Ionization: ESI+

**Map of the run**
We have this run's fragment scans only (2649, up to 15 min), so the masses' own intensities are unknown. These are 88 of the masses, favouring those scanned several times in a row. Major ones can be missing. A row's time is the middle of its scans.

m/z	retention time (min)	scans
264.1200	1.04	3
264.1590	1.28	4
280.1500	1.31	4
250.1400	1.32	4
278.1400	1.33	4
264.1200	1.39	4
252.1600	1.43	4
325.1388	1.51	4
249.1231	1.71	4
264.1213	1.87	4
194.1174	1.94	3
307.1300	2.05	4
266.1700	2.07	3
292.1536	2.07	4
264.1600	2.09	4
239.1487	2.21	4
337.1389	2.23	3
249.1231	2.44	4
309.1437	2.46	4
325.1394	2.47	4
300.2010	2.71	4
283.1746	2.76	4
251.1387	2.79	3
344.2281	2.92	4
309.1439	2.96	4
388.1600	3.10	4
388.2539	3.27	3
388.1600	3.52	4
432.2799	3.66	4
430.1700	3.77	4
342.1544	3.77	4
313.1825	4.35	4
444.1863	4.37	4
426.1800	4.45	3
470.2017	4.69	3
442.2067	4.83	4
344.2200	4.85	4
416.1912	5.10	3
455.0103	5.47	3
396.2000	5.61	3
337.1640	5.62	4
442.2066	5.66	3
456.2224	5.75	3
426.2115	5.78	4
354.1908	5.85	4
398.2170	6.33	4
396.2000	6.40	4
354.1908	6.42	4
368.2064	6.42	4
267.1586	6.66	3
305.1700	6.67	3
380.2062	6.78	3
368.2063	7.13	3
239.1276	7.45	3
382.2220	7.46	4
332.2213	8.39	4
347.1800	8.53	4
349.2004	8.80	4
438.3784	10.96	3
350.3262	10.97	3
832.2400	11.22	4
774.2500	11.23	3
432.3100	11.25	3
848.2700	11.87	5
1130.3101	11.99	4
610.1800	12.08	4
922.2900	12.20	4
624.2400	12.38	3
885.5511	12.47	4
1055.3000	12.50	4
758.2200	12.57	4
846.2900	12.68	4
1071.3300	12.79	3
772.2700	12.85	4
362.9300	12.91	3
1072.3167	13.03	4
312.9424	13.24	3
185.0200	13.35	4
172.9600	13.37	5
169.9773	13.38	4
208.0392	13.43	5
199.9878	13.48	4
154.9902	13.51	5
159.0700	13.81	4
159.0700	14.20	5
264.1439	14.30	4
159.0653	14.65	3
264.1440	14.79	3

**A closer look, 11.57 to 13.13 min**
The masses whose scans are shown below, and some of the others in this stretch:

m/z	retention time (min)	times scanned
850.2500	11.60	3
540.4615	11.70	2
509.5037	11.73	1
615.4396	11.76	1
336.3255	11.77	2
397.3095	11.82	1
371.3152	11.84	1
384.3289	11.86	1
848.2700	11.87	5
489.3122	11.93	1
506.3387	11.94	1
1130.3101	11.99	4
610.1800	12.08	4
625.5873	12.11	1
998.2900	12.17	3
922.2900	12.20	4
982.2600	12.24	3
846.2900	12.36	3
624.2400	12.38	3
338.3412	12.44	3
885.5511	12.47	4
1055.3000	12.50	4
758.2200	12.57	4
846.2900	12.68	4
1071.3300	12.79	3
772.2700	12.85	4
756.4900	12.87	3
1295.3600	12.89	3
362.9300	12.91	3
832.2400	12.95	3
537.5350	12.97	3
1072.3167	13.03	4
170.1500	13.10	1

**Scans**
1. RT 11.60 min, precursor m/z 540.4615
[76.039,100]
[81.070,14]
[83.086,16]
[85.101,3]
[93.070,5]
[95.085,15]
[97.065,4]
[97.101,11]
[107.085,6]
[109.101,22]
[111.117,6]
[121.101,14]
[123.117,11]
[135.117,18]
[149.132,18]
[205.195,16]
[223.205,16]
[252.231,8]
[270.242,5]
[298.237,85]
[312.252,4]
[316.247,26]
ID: Composition C32H62NO5+; not identified further.
Peak assignments:
  316.247 C17H34NO4+
  312.252 C18H34NO3+
  298.237 C17H32NO3+
  270.242 C16H32NO2+
  252.231 C16H30NO+
  223.205 C15H27O+
  205.195 C15H25+
  149.132 C11H17+
  135.117 C10H15+
  123.117 C9H15+
  111.117 C8H15+
  109.101 C8H13+
  107.085 C8H11+
  97.101 C7H13+
  97.065 C6H9O+
  95.085 C7H11+
  93.070 C7H9+
  83.086 C6H11+
  81.070 C6H9+
  76.039 C2H6NO2+

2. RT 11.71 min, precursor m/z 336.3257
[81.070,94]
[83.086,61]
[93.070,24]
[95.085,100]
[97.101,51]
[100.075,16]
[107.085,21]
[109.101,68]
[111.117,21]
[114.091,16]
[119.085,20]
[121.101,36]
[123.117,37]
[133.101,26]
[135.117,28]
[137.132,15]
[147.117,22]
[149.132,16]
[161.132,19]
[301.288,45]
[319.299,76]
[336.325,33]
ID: Ion C22H42NO+, likely [M+H]+ of C22H41NO; structure open.
Peak assignments:
  336.325 precursor
  319.299 C22H39O+ (loss of NH3)
  301.288 C22H37+ (loss of H2O + NH3)
  161.132 C12H17+
  149.132 C11H17+
  147.117 C11H15+
  137.132 C10H17+
  135.117 C10H15+
  123.117 C9H15+
  119.085 C9H11+
  114.091 C6H12NO+
  111.117 C8H15+
  109.101 C8H13+
  107.085 C8H11+
  100.075 C5H10NO+
  97.101 C7H13+
  95.085 C7H11+
  93.070 C7H9+
  83.086 C6H11+
  81.070 C6H9+

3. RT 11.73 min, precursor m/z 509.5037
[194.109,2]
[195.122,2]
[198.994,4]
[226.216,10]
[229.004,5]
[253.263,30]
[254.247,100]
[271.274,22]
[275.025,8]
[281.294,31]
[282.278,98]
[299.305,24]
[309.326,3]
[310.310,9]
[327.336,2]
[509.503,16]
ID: Ion C32H65N2O2+, likely [M+H]+ of C32H64N2O2; structure open.
Chance of each structure for C32H64N2O2 [M+H]+:
  N-[2-(tetradecanoylamino)ethyl]hexadecanamide, CCCCCCCCCCCCCCCC(=O)NCCNC(=O)CCCCCCCCCCCCC 50%
  not listed 50%
Peak assignments:
  509.503 precursor
  310.310 C20H40NO+
  299.305 C18H39N2O+
  282.278 C18H36NO+
  281.294 C18H37N2+
  271.274 C16H35N2O+
  254.247 C16H32NO+
  253.263 C16H33N2+
  226.216 C14H28NO+

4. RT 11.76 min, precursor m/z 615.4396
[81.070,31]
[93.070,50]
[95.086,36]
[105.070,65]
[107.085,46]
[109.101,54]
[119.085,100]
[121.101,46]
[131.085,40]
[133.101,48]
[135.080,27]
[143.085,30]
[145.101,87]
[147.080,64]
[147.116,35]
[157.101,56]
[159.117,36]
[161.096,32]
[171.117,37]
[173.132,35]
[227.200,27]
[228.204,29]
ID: Composition C41H59O4+; not identified further.
Peak assignments:
  227.200 C14H27O2+
  173.132 C13H17+
  171.117 C13H15+
  161.096 C11H13O+
  159.117 C12H15+
  157.101 C12H13+
  147.116 C11H15+
  147.080 C10H11O+
  143.085 C11H11+
  135.080 C9H11O+
  131.085 C10H11+
  119.085 C9H11+
  109.101 C8H13+
  107.085 C8H11+
  105.070 C8H9+
  95.086 C7H11+
  93.070 C7H9+
  81.070 C6H9+

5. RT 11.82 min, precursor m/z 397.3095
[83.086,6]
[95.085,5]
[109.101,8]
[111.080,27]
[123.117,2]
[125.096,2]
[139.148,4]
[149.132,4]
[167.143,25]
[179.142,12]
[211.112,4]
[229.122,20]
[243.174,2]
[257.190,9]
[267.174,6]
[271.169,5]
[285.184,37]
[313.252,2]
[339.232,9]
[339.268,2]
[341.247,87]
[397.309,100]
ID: Best ion formula, uncertain: C27H41O2+.
Peak assignments:
  397.309 precursor
  341.247 C23H33O2+ (loss of C4H8)
  285.184 C19H25O2+
  271.169 C18H23O2+
  267.174 C19H23O+
  257.190 C18H25O+
  229.122 C15H17O2+
  211.112 C15H15O+
  179.142 C12H19O+
  167.143 C11H19O+
  149.132 C11H17+
  139.148 C10H19+
  111.080 C7H11O+
  109.101 C8H13+
  95.085 C7H11+
  83.086 C6H11+

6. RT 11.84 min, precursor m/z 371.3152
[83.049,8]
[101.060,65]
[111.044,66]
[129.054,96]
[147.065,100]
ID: Level 2: Di(2-ethylhexyl) adipate | C22H42O4 | [M+H]+ | O(CC(CC)CCCC)C(=O)CCCCC(=O)OCC(CC)CCCC.
Peak assignments:
  147.065 C6H11O4+
  129.054 C6H9O3+
  111.044 C6H7O2+
  101.060 C5H9O2+
  83.049 C5H7O+

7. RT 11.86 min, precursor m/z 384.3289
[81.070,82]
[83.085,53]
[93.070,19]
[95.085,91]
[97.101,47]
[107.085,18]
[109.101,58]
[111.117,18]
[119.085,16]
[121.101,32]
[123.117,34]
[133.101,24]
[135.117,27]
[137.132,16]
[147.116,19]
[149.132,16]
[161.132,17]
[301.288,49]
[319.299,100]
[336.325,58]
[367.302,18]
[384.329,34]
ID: Ion C23H46NOS+, likely [M+H]+ of C23H45NOS; structure open.
Peak assignments:
  384.329 precursor
  367.302 C23H43OS+ (loss of NH3)
  336.325 C22H42NO+ (loss of CH4S)
  319.299 C22H39O+
  301.288 C22H37+
  161.132 C12H17+
  149.132 C11H17+
  147.116 C11H15+
  137.132 C10H17+
  135.117 C10H15+
  123.117 C9H15+
  119.085 C9H11+
  111.117 C8H15+
  109.101 C8H13+
  107.085 C8H11+
  97.101 C7H13+
  95.085 C7H11+
  93.070 C7H9+
  83.085 C6H11+
  81.070 C6H9+

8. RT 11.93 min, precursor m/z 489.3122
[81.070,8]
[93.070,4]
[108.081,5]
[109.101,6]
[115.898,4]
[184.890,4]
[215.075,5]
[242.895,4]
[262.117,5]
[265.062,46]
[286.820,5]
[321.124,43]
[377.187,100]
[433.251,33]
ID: Ion C29H46O4P+, likely [M+H]+ of C29H45O4P; structure open. Class: Organic phosphoric acids and derivatives.
Peak assignments:
  377.187 C21H30O4P+
  321.124 C17H22O4P+
  265.062 C13H14O4P+
  109.101 C8H13+
  93.070 C7H9+
  81.070 C6H9+

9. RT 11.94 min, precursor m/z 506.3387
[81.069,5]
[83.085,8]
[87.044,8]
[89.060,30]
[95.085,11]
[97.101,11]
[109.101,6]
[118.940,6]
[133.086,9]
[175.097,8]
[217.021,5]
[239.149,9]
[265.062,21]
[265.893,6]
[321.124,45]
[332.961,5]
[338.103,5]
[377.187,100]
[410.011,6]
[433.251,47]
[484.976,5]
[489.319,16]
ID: Comes out with scan 8, and the two masses fit one molecule, C29H45O4P, as [M+H]+ there and [M+NH4]+ here. [M+NH4]+ of C29H45O4P; best candidate, uncertain: bis(2,4-ditert-butylphenyl) methyl phosphate, COP(=O)(Oc1ccc(C(C)(C)C)cc1C(C)(C)C)Oc1ccc(C(C)(C)C)cc1C(C)(C)C.
Chance of each structure for C29H45O4P [M+NH4]+:
  bis(2,4-ditert-butylphenyl) methyl phosphate, COP(=O)(Oc1ccc(C(C)(C)C)cc1C(C)(C)C)Oc1ccc(C(C)(C)C)cc1C(C)(C)C 60%
  not listed 40%
Peak assignments:
  377.187 C21H30O4P+
  321.124 C17H22O4P+
  265.062 C13H14O4P+
  109.101 C8H13+
  97.101 C7H13+
  95.085 C7H11+
  83.085 C6H11+
  81.069 C6H9+

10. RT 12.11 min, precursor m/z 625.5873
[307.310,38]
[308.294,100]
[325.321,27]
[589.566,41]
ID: Composition C38H77N2O4+; not identified further.
Peak assignments:
  589.566 C38H73N2O2+ (loss of 2 H2O)
  325.321 C20H41N2O+
  308.294 C20H38NO+
  307.310 C20H39N2+

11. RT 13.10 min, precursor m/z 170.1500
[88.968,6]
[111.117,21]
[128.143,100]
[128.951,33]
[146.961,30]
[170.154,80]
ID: No confident formula. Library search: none.

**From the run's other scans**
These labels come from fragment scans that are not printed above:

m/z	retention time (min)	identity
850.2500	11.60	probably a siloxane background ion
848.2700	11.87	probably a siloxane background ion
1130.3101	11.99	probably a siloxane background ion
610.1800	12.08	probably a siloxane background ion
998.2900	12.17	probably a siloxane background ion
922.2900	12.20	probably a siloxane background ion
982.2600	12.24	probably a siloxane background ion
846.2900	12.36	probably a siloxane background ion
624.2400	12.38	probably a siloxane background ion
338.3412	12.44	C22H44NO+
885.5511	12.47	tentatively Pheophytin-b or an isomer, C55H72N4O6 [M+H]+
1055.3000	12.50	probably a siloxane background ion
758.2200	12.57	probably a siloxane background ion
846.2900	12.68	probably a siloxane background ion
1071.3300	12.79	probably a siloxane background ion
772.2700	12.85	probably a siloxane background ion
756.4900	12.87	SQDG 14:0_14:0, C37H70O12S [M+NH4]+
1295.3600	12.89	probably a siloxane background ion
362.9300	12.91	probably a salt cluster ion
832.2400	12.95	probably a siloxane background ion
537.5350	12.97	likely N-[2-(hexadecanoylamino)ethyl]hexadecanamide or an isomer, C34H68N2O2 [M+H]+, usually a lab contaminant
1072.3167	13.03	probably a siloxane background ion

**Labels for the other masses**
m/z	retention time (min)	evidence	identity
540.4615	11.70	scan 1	C32H62NO5+
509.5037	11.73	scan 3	probably C32H64N2O2 [M+H]+
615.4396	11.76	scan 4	C41H59O4+
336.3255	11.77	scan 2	probably C22H41NO [M+H]+
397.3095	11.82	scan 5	tentatively C27H41O2+
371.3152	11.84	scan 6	putatively Di(2-ethylhexyl) adipate, C22H42O4 [M+H]+, usually a lab contaminant
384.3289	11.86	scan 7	probably C23H45NOS [M+H]+
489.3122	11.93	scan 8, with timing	probably [M+H]+ of the molecule that gives 506.3387 (tentatively bis(2,4-ditert-butylphenyl) methyl phosphate), usually a lab contaminant
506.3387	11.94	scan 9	tentatively bis(2,4-ditert-butylphenyl) methyl phosphate, C29H45O4P [M+NH4]+, usually a lab contaminant
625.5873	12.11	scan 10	C38H77N2O4+
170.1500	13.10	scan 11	unlabelled

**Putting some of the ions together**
- At 11.94 min, 2 masses probably come from one molecule, tentatively bis(2,4-ditert-butylphenyl) methyl phosphate (C29H45O4P), usually a lab contaminant: 506.3387 [M+NH4]+ and 489.3122 [M+H]+.